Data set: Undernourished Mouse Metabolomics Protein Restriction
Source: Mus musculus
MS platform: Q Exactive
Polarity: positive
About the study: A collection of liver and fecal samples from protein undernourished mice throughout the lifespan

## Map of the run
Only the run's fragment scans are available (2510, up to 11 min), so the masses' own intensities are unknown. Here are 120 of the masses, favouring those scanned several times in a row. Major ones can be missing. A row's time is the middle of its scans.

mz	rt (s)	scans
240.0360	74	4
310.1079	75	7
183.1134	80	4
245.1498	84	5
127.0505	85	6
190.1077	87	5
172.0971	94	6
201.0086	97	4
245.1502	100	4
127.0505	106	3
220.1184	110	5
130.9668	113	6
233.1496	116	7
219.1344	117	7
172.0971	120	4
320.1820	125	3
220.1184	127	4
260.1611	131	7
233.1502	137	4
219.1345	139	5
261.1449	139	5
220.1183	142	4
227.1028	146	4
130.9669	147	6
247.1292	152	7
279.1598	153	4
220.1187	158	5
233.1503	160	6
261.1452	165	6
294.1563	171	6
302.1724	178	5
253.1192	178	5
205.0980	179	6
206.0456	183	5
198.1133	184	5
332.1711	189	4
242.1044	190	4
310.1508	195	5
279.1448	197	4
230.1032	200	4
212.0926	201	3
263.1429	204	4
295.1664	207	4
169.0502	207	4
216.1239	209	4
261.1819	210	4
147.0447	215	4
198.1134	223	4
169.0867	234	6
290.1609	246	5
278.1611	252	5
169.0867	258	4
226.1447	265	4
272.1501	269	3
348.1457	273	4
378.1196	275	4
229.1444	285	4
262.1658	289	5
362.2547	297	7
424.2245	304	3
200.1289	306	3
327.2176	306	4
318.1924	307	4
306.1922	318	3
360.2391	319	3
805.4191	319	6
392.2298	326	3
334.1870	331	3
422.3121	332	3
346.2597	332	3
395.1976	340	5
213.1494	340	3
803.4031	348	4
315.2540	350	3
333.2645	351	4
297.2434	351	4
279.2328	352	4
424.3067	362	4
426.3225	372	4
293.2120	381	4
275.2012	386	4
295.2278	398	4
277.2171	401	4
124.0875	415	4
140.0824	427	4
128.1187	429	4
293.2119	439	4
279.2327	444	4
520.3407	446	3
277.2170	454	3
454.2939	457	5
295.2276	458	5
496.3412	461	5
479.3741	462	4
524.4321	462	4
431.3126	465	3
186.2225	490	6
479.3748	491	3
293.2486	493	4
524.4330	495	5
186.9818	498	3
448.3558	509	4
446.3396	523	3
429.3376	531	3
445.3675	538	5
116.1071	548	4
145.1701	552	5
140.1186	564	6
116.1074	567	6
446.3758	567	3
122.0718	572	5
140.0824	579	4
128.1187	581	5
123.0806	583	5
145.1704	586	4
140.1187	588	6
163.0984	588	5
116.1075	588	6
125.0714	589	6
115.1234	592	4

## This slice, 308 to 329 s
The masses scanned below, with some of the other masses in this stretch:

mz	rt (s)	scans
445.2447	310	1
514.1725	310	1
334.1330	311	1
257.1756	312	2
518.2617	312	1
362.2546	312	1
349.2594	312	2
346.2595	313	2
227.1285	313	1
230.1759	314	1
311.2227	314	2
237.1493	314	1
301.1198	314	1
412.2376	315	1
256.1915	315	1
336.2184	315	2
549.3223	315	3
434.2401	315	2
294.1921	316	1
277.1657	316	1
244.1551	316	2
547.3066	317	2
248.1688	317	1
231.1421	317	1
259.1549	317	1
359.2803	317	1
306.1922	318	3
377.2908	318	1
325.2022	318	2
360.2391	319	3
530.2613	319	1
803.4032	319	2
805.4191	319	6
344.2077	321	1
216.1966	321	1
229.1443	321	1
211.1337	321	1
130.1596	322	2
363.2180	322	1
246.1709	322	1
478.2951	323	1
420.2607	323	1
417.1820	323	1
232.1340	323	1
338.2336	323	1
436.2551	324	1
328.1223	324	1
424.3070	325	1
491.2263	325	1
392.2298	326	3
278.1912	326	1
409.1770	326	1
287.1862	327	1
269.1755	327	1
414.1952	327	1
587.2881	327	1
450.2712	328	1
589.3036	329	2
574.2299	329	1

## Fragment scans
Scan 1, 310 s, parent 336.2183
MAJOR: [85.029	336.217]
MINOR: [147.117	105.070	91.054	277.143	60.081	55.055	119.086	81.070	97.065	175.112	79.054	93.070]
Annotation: Ion formula C19H30NO4+; adduct and structure open. Confidence 1.00. Class: Fatty Acyls.
Annotated peaks:
m/z 55.055 C4H7+
m/z 60.081 C3H10N+
m/z 85.029 C4H5O2+
m/z 91.054 C7H7+
m/z 105.070 C8H9+
m/z 119.086 C9H11+
m/z 147.117 C11H15+
m/z 277.143 C16H21O4+
m/z 336.217 C19H30NO4+ (precursor)

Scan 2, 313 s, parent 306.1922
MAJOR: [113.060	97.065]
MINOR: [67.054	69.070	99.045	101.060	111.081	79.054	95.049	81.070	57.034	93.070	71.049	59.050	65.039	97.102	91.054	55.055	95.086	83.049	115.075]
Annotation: Ion C14H28NO6+, likely [M+NH4]+ of C14H24O6; structure open. Confidence 0.96.
Annotated peaks:
m/z 55.055 C4H7+
m/z 57.034 C3H5O+
m/z 59.050 C3H7O+
m/z 65.039 C5H5+
m/z 67.054 C5H7+
m/z 69.070 C5H9+
m/z 71.049 C4H7O+
m/z 79.054 C6H7+
m/z 81.070 C6H9+
m/z 83.049 C5H7O+
m/z 91.054 C7H7+
m/z 93.070 C7H9+
m/z 95.049 C6H7O+
m/z 95.086 C7H11+
m/z 97.065 C6H9O+
m/z 97.102 C7H13+
m/z 99.045 C5H7O2+
m/z 101.060 C5H9O2+
m/z 111.081 C7H11O+
m/z 113.060 C6H9O2+

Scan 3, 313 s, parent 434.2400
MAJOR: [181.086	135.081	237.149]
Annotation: Ion C20H36NO9+, likely [M+NH4]+ of C20H32O9; structure open. Confidence 0.74.
Annotated peaks:
m/z 135.081 C9H11O+
m/z 181.086 C10H13O3+
m/z 237.149 C14H21O3+

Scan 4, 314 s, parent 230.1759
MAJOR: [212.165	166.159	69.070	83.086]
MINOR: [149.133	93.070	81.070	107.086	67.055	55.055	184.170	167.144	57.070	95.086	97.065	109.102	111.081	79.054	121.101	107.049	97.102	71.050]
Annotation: Level 3: related to the [M+H]+ ion of Dodecanedioic acid, O=C(O)CCCCCCCCCCC(=O)O, with +HN -O (-0.9840 Da). (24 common, 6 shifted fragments) That gives C12H23NO3 ([M+H]+). Treat the relationship as a lead only.
Annotated peaks:
m/z 55.055 C4H7+
m/z 57.070 C4H9+
m/z 67.055 C5H7+
m/z 69.070 C5H9+
m/z 71.050 C4H7O+
m/z 79.054 C6H7+
m/z 81.070 C6H9+
m/z 83.086 C6H11+
m/z 93.070 C7H9+
m/z 95.086 C7H11+
m/z 97.065 C6H9O+
m/z 97.102 C7H13+
m/z 107.086 C8H11+
m/z 109.102 C8H13+
m/z 111.081 C7H11O+
m/z 121.101 C9H13+
m/z 149.133 C11H17+
m/z 166.159 C11H20N+
m/z 167.144 C11H19O+
m/z 184.170 C11H22NO+
m/z 212.165 C12H22NO2+

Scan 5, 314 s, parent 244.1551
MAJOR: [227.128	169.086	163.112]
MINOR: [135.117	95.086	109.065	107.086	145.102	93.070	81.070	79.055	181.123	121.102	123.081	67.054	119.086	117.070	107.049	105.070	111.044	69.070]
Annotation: Ion formula C12H22NO4+; adduct and structure open. Confidence 1.00.
Annotated peaks:
m/z 67.054 C5H7+
m/z 79.055 C6H7+
m/z 81.070 C6H9+
m/z 93.070 C7H9+
m/z 95.086 C7H11+
m/z 107.049 C7H7O+
m/z 107.086 C8H11+
m/z 109.065 C7H9O+
m/z 117.070 C9H9+
m/z 119.086 C9H11+
m/z 121.102 C9H13+
m/z 123.081 C8H11O+
m/z 135.117 C10H15+
m/z 145.102 C11H13+
m/z 163.112 C11H15O+
m/z 169.086 C9H13O3+
m/z 181.123 C11H17O2+
m/z 227.128 C12H19O4+

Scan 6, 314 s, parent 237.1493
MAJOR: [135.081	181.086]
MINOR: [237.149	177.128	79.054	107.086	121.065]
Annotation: Ion formula C14H21O3+; adduct and structure open. Confidence 0.99.
Annotated peaks:
m/z 135.081 C9H11O+
m/z 177.128 C12H17O+
m/z 181.086 C10H13O3+
m/z 237.149 C14H21O3+ (precursor)

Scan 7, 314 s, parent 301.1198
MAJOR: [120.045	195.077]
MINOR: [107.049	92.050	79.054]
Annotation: Ion C16H17N2O4+, likely [M+H]+ of C16H16N2O4; structure open. Confidence 0.99. Class: Benzene and substituted derivatives.
Annotated peaks:
m/z 107.049 C7H7O+
m/z 120.045 C7H6NO+
m/z 195.077 C9H11N2O3+

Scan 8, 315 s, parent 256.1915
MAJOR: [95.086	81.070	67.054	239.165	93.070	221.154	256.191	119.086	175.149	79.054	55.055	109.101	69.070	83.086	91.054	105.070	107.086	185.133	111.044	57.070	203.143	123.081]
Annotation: Ion formula C14H26NO3+; adduct and structure open. Confidence 1.00.
Annotated peaks:
m/z 55.055 C4H7+
m/z 57.070 C4H9+
m/z 67.054 C5H7+
m/z 69.070 C5H9+
m/z 79.054 C6H7+
m/z 81.070 C6H9+
m/z 83.086 C6H11+
m/z 91.054 C7H7+
m/z 93.070 C7H9+
m/z 95.086 C7H11+
m/z 105.070 C8H9+
m/z 107.086 C8H11+
m/z 109.101 C8H13+
m/z 111.044 C6H7O2+
m/z 119.086 C9H11+
m/z 123.081 C8H11O+
m/z 175.149 C13H19+
m/z 185.133 C14H17+
m/z 203.143 C14H19O+
m/z 221.154 C14H21O2+
m/z 239.165 C14H23O3+
m/z 256.191 C14H26NO3+ (precursor)

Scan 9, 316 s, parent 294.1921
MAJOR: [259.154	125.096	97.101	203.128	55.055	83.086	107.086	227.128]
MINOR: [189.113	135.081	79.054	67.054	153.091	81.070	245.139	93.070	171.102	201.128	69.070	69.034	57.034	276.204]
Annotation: Ion C13H28NO6+, likely [M+NH4]+ of C13H24O6; structure open. Confidence 1.00.
Possible structures for C13H24O6 [M+NH4]+ (probability):
9-O-(2,3-dihydroxypropyl) 1-O-methyl nonanedioate, COC(=O)CCCCCCCC(=O)OCC(O)CO (in silico) 0.09
COC(=O)CCCCCCCC(=O)OC(CO)CO (in silico) 0.03
not listed 0.88
Annotated peaks:
m/z 55.055 C4H7+
m/z 57.034 C3H5O+
m/z 67.054 C5H7+
m/z 69.034 C4H5O+
m/z 69.070 C5H9+
m/z 79.054 C6H7+
m/z 81.070 C6H9+
m/z 83.086 C6H11+
m/z 93.070 C7H9+
m/z 97.101 C7H13+
m/z 107.086 C8H11+
m/z 125.096 C8H13O+
m/z 135.081 C9H11O+
m/z 153.091 C9H13O2+
m/z 189.113 C9H17O4+
m/z 203.128 C10H19O4+
m/z 227.128 C12H19O4+
m/z 245.139 C12H21O5+
m/z 259.154 C13H23O5+

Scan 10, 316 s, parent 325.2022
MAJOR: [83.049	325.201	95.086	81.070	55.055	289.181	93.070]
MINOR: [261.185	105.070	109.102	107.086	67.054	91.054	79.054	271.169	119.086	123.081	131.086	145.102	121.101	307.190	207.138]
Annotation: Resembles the [M+H-H2O]+ spectrum of FA 18:2;O3 (m/z 311.2217); the precursor differs by +O -H2. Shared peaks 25, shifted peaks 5. That gives C18H29O5+. Treat the relationship as a lead only.
Annotated peaks:
m/z 55.055 C4H7+
m/z 67.054 C5H7+
m/z 79.054 C6H7+
m/z 81.070 C6H9+
m/z 83.049 C5H7O+
m/z 91.054 C7H7+
m/z 93.070 C7H9+
m/z 95.086 C7H11+
m/z 105.070 C8H9+
m/z 107.086 C8H11+
m/z 109.102 C8H13+
m/z 119.086 C9H11+
m/z 121.101 C9H13+
m/z 123.081 C8H11O+
m/z 131.086 C10H11+
m/z 145.102 C11H13+
m/z 271.169 C18H23O2+
m/z 289.181 C18H25O3+
m/z 307.190 C18H27O4+
m/z 325.201 C18H29O5+ (precursor)

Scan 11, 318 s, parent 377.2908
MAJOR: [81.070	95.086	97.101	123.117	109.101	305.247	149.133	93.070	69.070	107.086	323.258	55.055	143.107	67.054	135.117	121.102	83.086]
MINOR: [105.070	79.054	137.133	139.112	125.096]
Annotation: Ion C20H41O6+, likely [M+H]+ of C20H40O6; structure open. Confidence 0.90.
Annotated peaks:
m/z 55.055 C4H7+
m/z 67.054 C5H7+
m/z 69.070 C5H9+
m/z 79.054 C6H7+
m/z 81.070 C6H9+
m/z 83.086 C6H11+
m/z 93.070 C7H9+
m/z 95.086 C7H11+
m/z 97.101 C7H13+
m/z 105.070 C8H9+
m/z 107.086 C8H11+
m/z 109.101 C8H13+
m/z 121.102 C9H13+
m/z 123.117 C9H15+
m/z 125.096 C8H13O+
m/z 135.117 C10H15+
m/z 137.133 C10H17+
m/z 139.112 C9H15O+
m/z 143.107 C8H15O2+
m/z 149.133 C11H17+
m/z 305.247 C20H33O2+
m/z 323.258 C20H35O3+

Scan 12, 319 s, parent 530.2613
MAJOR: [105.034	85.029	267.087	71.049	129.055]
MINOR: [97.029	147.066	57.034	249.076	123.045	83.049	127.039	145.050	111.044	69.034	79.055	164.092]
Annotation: Ion C25H40NO11+, likely [M+NH4]+ of C25H36O11; structure open. Confidence 0.99.
Annotated peaks:
m/z 57.034 C3H5O+
m/z 69.034 C4H5O+
m/z 71.049 C4H7O+
m/z 79.055 C6H7+
m/z 83.049 C5H7O+
m/z 85.029 C4H5O2+
m/z 97.029 C5H5O2+
m/z 105.034 C7H5O+
m/z 111.044 C6H7O2+
m/z 123.045 C7H7O2+
m/z 127.039 C6H7O3+
m/z 129.055 C6H9O3+
m/z 145.050 C6H9O4+
m/z 147.066 C6H11O4+
m/z 249.076 C13H13O5+
m/z 267.087 C13H15O6+

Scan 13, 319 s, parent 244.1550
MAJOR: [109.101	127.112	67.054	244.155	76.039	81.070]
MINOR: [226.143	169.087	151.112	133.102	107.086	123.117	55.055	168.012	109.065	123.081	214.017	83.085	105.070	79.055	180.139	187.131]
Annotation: Ion formula C12H22NO4+; adduct and structure open. Confidence 1.00. Class: Carboxylic acids and derivatives.
Annotated peaks:
m/z 55.055 C4H7+
m/z 67.054 C5H7+
m/z 76.039 C2H6NO2+
m/z 79.055 C6H7+
m/z 81.070 C6H9+
m/z 83.085 C6H11+
m/z 105.070 C8H9+
m/z 107.086 C8H11+
m/z 109.065 C7H9O+
m/z 109.101 C8H13+
m/z 123.081 C8H11O+
m/z 123.117 C9H15+
m/z 127.112 C8H15O+
m/z 133.102 C10H13+
m/z 151.112 C10H15O+
m/z 169.087 C9H13O3+
m/z 180.139 C11H18NO+
m/z 226.143 C12H20NO3+
m/z 244.155 C12H22NO4+ (precursor)

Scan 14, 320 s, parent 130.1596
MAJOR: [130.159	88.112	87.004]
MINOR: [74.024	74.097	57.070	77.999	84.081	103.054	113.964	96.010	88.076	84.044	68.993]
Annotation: Ion formula C8H20N+; adduct and structure open. Confidence 1.00. Class: Organonitrogen compounds.
Annotated peaks:
m/z 57.070 C4H9+
m/z 74.097 C4H12N+
m/z 88.112 C5H14N+
m/z 130.159 C8H20N+ (precursor)

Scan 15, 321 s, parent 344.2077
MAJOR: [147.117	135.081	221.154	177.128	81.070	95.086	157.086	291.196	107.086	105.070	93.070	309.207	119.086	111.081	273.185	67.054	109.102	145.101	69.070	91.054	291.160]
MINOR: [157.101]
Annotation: Ion formula probably C17H30NO6+. Confidence 0.79.
Annotated peaks:
m/z 67.054 C5H7+
m/z 69.070 C5H9+
m/z 81.070 C6H9+
m/z 91.054 C7H7+
m/z 93.070 C7H9+
m/z 95.086 C7H11+
m/z 105.070 C8H9+
m/z 107.086 C8H11+
m/z 109.102 C8H13+
m/z 111.081 C7H11O+
m/z 119.086 C9H11+
m/z 135.081 C9H11O+
m/z 145.101 C11H13+
m/z 147.117 C11H15+
m/z 157.086 C8H13O3+
m/z 157.101 C12H13+
m/z 177.128 C12H17O+
m/z 221.154 C14H21O2+
m/z 291.160 C17H23O4+

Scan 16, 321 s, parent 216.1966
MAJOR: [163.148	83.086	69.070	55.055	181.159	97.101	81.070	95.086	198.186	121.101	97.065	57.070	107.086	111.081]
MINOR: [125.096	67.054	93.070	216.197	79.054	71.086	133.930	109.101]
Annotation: Ion formula C12H26NO2+; adduct and structure open. Confidence 1.00. Class: Fatty Acyls.
Annotated peaks:
m/z 55.055 C4H7+
m/z 57.070 C4H9+
m/z 67.054 C5H7+
m/z 69.070 C5H9+
m/z 71.086 C5H11+
m/z 79.054 C6H7+
m/z 81.070 C6H9+
m/z 83.086 C6H11+
m/z 93.070 C7H9+
m/z 95.086 C7H11+
m/z 97.065 C6H9O+
m/z 97.101 C7H13+
m/z 107.086 C8H11+
m/z 109.101 C8H13+
m/z 111.081 C7H11O+
m/z 121.101 C9H13+
m/z 163.148 C12H19+
m/z 181.159 C12H21O+
m/z 198.186 C12H24NO+
m/z 216.197 C12H26NO2+ (precursor)

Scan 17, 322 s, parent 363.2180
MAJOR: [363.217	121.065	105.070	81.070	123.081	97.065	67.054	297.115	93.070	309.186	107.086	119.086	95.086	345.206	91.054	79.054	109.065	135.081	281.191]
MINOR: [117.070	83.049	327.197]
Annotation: Ion C21H31O5+, likely [M+H]+ of C21H30O5; structure open. Confidence 0.94. Class: Steroids and steroid derivatives.
Possible structures for C21H30O5 [M+H]+ (probability):
Hydrocortisone, CC12CCC(=O)C=C1CCC1C2C(O)CC2(C)C1CCC2(O)C(=O)CO 0.13
6-Hydroxycorticosterone, CC12CCC(=O)C=C1C(O)CC1C2C(O)CC2(C)C(C(=O)CO)CCC12 0.07
CC12CCC(=O)C=C1CCC1C2C(O)CC2(C=O)C(C(O)CO)CCC12 0.06
CC12CCC(=O)C=C1CCC1C2C(O)CC2(C)C(C(=O)C(O)O)CCC12 0.05
not listed 0.69
Annotated peaks:
m/z 67.054 C5H7+
m/z 79.054 C6H7+
m/z 81.070 C6H9+
m/z 83.049 C5H7O+
m/z 91.054 C7H7+
m/z 93.070 C7H9+
m/z 95.086 C7H11+
m/z 97.065 C6H9O+
m/z 105.070 C8H9+
m/z 107.086 C8H11+
m/z 109.065 C7H9O+
m/z 117.070 C9H9+
m/z 119.086 C9H11+
m/z 121.065 C8H9O+
m/z 123.081 C8H11O+
m/z 135.081 C9H11O+
m/z 281.191 C20H25O+
m/z 309.186 C21H25O2+
m/z 327.197 C21H27O3+
m/z 345.206 C21H29O4+
m/z 363.217 C21H31O5+ (precursor)

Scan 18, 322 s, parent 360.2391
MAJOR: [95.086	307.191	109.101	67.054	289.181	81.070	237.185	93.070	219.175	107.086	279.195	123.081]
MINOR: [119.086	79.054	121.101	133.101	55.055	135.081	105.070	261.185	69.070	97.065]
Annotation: Ion C18H34NO6+, likely [M+NH4]+ of C18H30O6; structure open. Confidence 0.89.
Annotated peaks:
m/z 55.055 C4H7+
m/z 67.054 C5H7+
m/z 69.070 C5H9+
m/z 79.054 C6H7+
m/z 81.070 C6H9+
m/z 93.070 C7H9+
m/z 95.086 C7H11+
m/z 97.065 C6H9O+
m/z 105.070 C8H9+
m/z 107.086 C8H11+
m/z 109.101 C8H13+
m/z 119.086 C9H11+
m/z 121.101 C9H13+
m/z 123.081 C8H11O+
m/z 133.101 C10H13+
m/z 135.081 C9H11O+
m/z 219.175 C15H23O+
m/z 237.185 C15H25O2+
m/z 261.185 C17H25O2+
m/z 279.195 C17H27O3+
m/z 289.181 C18H25O3+
m/z 307.191 C18H27O4+

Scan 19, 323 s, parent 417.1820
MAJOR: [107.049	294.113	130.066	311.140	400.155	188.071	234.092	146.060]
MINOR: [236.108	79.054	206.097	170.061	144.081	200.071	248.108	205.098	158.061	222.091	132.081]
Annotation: Ion C25H25N2O4+, likely [M+H]+ of C25H24N2O4; structure open. Confidence 0.97.
Annotated peaks:
m/z 79.054 C6H7+
m/z 107.049 C7H7O+
m/z 130.066 C9H8N+
m/z 144.081 C10H10N+
m/z 146.060 C9H8NO+
m/z 158.061 C10H8NO+
m/z 170.061 C11H8NO+
m/z 188.071 C11H10NO2+
m/z 200.071 C12H10NO2+
m/z 205.098 C11H13N2O2+
m/z 206.097 C15H12N+
m/z 234.092 C16H12NO+
m/z 236.108 C16H14NO+
m/z 248.108 C17H14NO+
m/z 294.113 C18H16NO3+
m/z 311.140 C18H19N2O3+
m/z 400.155 C25H22NO4+

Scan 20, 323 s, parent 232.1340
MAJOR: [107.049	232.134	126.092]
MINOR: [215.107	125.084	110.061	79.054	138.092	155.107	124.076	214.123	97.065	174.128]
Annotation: Ion C14H18NO2+, likely [M+H]+ of C14H17NO2; structure open. Confidence 0.95.
Annotated peaks:
m/z 79.054 C6H7+
m/z 107.049 C7H7O+
m/z 110.061 C6H8NO+
m/z 124.076 C7H10NO+
m/z 126.092 C7H12NO+
m/z 138.092 C8H12NO+
m/z 155.107 C9H15O2+
m/z 215.107 C14H15O2+
m/z 232.134 C14H18NO2+ (precursor)

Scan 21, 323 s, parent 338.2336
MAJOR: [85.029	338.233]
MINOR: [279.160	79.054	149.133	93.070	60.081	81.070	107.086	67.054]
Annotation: CAR 12:3, C19H31NO4, [M+H]+; acylcarnitine by its class-specific fragments.
Annotated peaks:
m/z 60.081 C3H10N+
m/z 79.054 C6H7+
m/z 81.070 C6H9+
m/z 85.029 C4H5O2+
m/z 93.070 C7H9+
m/z 149.133 C11H17+
m/z 279.160 C16H23O4+
m/z 338.233 C19H32NO4+ (precursor)

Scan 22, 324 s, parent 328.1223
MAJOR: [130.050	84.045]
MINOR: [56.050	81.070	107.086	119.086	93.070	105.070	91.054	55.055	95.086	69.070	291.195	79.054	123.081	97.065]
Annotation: Ion C15H22NO5S+, likely [M+H]+ of C15H21NO5S; structure open. Confidence 0.80. Class: Carboxylic acids and derivatives.
Annotated peaks:
m/z 55.055 C4H7+
m/z 56.050 C3H6N+
m/z 81.070 C6H9+
m/z 84.045 C4H6NO+
m/z 91.054 C7H7+
m/z 93.070 C7H9+
m/z 95.086 C7H11+
m/z 105.070 C8H9+
m/z 107.086 C8H11+
m/z 119.086 C9H11+
m/z 130.050 C5H8NO3+

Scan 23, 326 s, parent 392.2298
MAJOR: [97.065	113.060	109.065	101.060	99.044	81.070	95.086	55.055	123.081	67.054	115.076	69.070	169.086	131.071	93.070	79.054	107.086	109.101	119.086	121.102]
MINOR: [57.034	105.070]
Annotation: Ion C18H34NO8+, likely [M+NH4]+ of C18H30O8; structure open. Confidence 0.94.
Possible structures for C18H30O8 [M+NH4]+ (probability):
CC(OCC1CO1)C(OCC1CO1)C(OCC1CO1)C(C)OCC1CO1 0.07
C(OCC(COCC1CO1)C(COCC1CO1)COCC1CO1)C1CO1 0.04
not listed 0.89
Annotated peaks:
m/z 55.055 C4H7+
m/z 57.034 C3H5O+
m/z 67.054 C5H7+
m/z 69.070 C5H9+
m/z 79.054 C6H7+
m/z 81.070 C6H9+
m/z 93.070 C7H9+
m/z 95.086 C7H11+
m/z 97.065 C6H9O+
m/z 99.044 C5H7O2+
m/z 101.060 C5H9O2+
m/z 105.070 C8H9+
m/z 107.086 C8H11+
m/z 109.065 C7H9O+
m/z 109.101 C8H13+
m/z 113.060 C6H9O2+
m/z 115.076 C6H11O2+
m/z 119.086 C9H11+
m/z 121.102 C9H13+
m/z 123.081 C8H11O+
m/z 131.071 C6H11O3+
m/z 169.086 C9H13O3+

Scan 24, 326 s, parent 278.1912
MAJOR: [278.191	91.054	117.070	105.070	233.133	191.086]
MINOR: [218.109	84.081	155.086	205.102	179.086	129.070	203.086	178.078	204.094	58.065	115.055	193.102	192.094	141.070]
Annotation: C20H23N, seen as [M+H]+. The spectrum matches Amitriptyline, CN(C)CCC=C1c2ccccc2CCc2ccccc21 (MSI level 2). (Dibenzocycloheptenes).
Annotated peaks:
m/z 58.065 C3H8N+ dimethyliminium
m/z 84.081 C5H10N+
m/z 91.054 C7H7+ benzyl/tropylium
m/z 105.070 C8H9+
m/z 115.055 C9H7+
m/z 117.070 C9H9+
m/z 129.070 C10H9+
m/z 141.070 C11H9+
m/z 155.086 C12H11+
m/z 178.078 C14H10+•
m/z 179.086 C14H11+
m/z 191.086 C15H11+
m/z 193.102 C15H13+
m/z 205.102 C16H13+
m/z 218.109 C17H14+•
m/z 233.133 C18H17+
m/z 278.191 C20H24N+ (precursor)

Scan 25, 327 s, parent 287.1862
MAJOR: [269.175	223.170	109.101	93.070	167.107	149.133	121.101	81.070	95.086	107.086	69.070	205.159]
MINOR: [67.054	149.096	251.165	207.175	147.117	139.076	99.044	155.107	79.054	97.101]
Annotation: Ion C15H27O5+, likely [M+H]+ of C15H26O5; structure open. Confidence 0.91.
Possible structures for C15H26O5 [M+H]+ (probability):
8-oxopentadecanedioic acid, O=C(O)CCCCCCC(=O)CCCCCCC(=O)O 0.06
4-oxopentadecanedioic acid, O=C(O)CCCCCCCCCCC(=O)CCC(=O)O 0.04
not listed 0.90
Annotated peaks:
m/z 67.054 C5H7+
m/z 69.070 C5H9+
m/z 79.054 C6H7+
m/z 81.070 C6H9+
m/z 93.070 C7H9+
m/z 95.086 C7H11+
m/z 97.101 C7H13+
m/z 99.044 C5H7O2+
m/z 107.086 C8H11+
m/z 109.101 C8H13+
m/z 121.101 C9H13+
m/z 139.076 C8H11O2+
m/z 147.117 C11H15+
m/z 149.096 C10H13O+
m/z 149.133 C11H17+
m/z 155.107 C9H15O2+
m/z 167.107 C10H15O2+
m/z 205.159 C14H21O+
m/z 207.175 C14H23O+
m/z 223.170 C14H23O2+
m/z 251.165 C15H23O3+
m/z 269.175 C15H25O4+

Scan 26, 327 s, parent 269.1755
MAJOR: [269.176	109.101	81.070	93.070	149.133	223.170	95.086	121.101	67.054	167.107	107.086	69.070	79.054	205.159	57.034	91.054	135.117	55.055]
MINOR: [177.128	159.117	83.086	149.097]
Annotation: Appears at about the same time as scan 25, and the two masses fit one molecule, C15H26O5, as [M+H]+ there and [M+H-H2O]+ here. The ion is then C15H25O4+.
Annotated peaks:
m/z 55.055 C4H7+
m/z 57.034 C3H5O+
m/z 67.054 C5H7+
m/z 69.070 C5H9+
m/z 79.054 C6H7+
m/z 81.070 C6H9+
m/z 83.086 C6H11+
m/z 91.054 C7H7+
m/z 93.070 C7H9+
m/z 95.086 C7H11+
m/z 107.086 C8H11+
m/z 109.101 C8H13+
m/z 121.101 C9H13+
m/z 135.117 C10H15+
m/z 149.097 C10H13O+
m/z 149.133 C11H17+
m/z 159.117 C12H15+
m/z 167.107 C10H15O2+
m/z 177.128 C12H17O+
m/z 205.159 C14H21O+
m/z 223.170 C14H23O2+
m/z 269.176 C15H25O4+ (precursor)

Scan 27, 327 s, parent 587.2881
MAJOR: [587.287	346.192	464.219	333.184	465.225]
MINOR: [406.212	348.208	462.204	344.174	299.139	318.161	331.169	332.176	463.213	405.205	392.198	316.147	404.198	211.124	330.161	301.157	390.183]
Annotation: Ion C33H39N4O6+, likely [M+H]+ of C33H38N4O6; structure open. Confidence 0.97. Class: Tetrapyrroles and derivatives.
Possible structures for C33H38N4O6 [M+H]+ (probability):
C=CC1=C(C)C(Cc2[nH]c(C=c3[nH]c(=CC4=NC(=O)C(C)C4=CC)c(C)c3CCC(=O)O)c(CCC(=O)O)c2C)NC1=O 0.49
not listed 0.51
Annotated peaks:
m/z 211.124 C14H15N2+
m/z 299.139 C17H19N2O3+
m/z 301.157 C17H21N2O3+
m/z 318.161 C20H20N3O+
m/z 330.161 C21H20N3O+
m/z 332.176 C21H22N3O+
m/z 333.184 C21H23N3O+•
m/z 344.174 C19H24N2O4+•
m/z 346.192 C22H24N3O+
m/z 348.208 C22H26N3O+
m/z 390.183 C23H24N3O3+
m/z 392.198 C23H26N3O3+
m/z 404.198 C24H26N3O3+
m/z 405.205 C24H27N3O3+•
m/z 406.212 C24H28N3O3+
m/z 462.204 C26H28N3O5+
m/z 463.213 C28H31O6+
m/z 464.219 C26H30N3O5+
m/z 587.287 C33H39N4O6+ (precursor)

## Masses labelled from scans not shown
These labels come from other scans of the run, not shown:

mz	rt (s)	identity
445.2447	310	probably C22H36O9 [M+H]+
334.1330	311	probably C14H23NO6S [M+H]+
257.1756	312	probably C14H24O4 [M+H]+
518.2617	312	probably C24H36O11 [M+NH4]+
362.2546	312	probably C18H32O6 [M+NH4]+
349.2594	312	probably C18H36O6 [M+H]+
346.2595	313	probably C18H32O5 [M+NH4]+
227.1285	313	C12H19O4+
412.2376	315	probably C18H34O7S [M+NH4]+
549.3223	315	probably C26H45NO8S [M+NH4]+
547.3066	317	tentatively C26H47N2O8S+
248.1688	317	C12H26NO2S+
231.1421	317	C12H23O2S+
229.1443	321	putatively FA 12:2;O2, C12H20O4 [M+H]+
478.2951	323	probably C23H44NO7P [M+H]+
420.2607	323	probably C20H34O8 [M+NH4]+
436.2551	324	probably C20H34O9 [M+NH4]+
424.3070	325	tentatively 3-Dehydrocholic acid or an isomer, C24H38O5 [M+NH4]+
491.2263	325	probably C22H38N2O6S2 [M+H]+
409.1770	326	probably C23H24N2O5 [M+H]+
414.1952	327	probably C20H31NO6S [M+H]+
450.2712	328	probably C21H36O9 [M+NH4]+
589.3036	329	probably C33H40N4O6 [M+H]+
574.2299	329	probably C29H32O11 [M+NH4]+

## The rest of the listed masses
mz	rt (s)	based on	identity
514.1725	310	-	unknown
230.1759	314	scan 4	probably C12H23NO3 [M+H]+
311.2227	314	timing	probably [M+H-H2O]+ of the molecule that gives 346.2595 (C18H32O5)
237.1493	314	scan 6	C14H21O3+
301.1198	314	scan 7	probably C16H16N2O4 [M+H]+
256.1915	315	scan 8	C14H26NO3+
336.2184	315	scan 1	C19H30NO4+
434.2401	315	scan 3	probably C20H32O9 [M+NH4]+
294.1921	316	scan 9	probably C13H24O6 [M+NH4]+
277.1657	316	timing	probably [M+H]+ of the molecule that gives 294.1921 (C13H24O6)
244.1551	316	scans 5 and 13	C12H22NO4+
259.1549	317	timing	probably [M+H-H2O]+ of the molecule that gives 294.1921 (C13H24O6)
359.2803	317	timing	probably [M+H-H2O]+ of the molecule that gives 377.2908 (C20H40O6)
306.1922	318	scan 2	probably C14H24O6 [M+NH4]+
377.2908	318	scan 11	probably C20H40O6 [M+H]+
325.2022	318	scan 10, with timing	probably [M+H-H2O]+ of the molecule that gives 360.2391 (C18H30O6)
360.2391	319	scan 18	probably C18H30O6 [M+NH4]+
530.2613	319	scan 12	probably C25H36O11 [M+NH4]+
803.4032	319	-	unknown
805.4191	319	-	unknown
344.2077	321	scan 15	tentatively C17H30NO6+
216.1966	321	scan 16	C12H26NO2+
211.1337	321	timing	probably [M+H-H2O]+ of the molecule that gives 229.1443 (putatively FA 12:2;O2)
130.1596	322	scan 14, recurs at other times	C8H20N+ (perhaps background, or a peak's tail)
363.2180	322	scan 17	probably C21H30O5 [M+H]+
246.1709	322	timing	probably [M+NH4]+ of the molecule that gives 229.1443 (putatively FA 12:2;O2)
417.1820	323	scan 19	probably C25H24N2O4 [M+H]+
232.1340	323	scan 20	probably C14H17NO2 [M+H]+
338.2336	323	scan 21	CAR 12:3, C19H31NO4 [M+H]+
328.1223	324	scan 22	probably C15H21NO5S [M+H]+
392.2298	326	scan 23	probably C18H30O8 [M+NH4]+
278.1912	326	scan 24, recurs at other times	putatively Amitriptyline, C20H23N [M+H]+ (perhaps background, or a peak's tail)
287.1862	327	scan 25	probably C15H26O5 [M+H]+
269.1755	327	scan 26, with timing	probably [M+H-H2O]+ of the molecule that gives 287.1862 (C15H26O5)
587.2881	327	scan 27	probably C33H38N4O6 [M+H]+

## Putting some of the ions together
- At 313 s, 2 masses probably come from one molecule, C18H32O5: 346.2595 [M+NH4]+ and 311.2227 [M+H-H2O]+.
- At 316 s, 3 masses probably come from one molecule, C13H24O6: 294.1921 [M+NH4]+, 277.1657 [M+H]+ and 259.1549 [M+H-H2O]+.
- At 318 s, 2 masses probably come from one molecule, C20H40O6: 377.2908 [M+H]+ and 359.2803 [M+H-H2O]+.
- At 319 s, 2 masses probably come from one molecule, C18H30O6: 360.2391 [M+NH4]+ and 325.2022 [M+H-H2O]+.
- At 321 s, 3 masses probably come from one molecule, putatively FA 12:2;O2 (C12H20O4): 229.1443 [M+H]+, 246.1709 [M+NH4]+ and 211.1337 [M+H-H2O]+.
- At 327 s, 2 masses probably come from one molecule, C15H26O5: 287.1862 [M+H]+ and 269.1755 [M+H-H2O]+.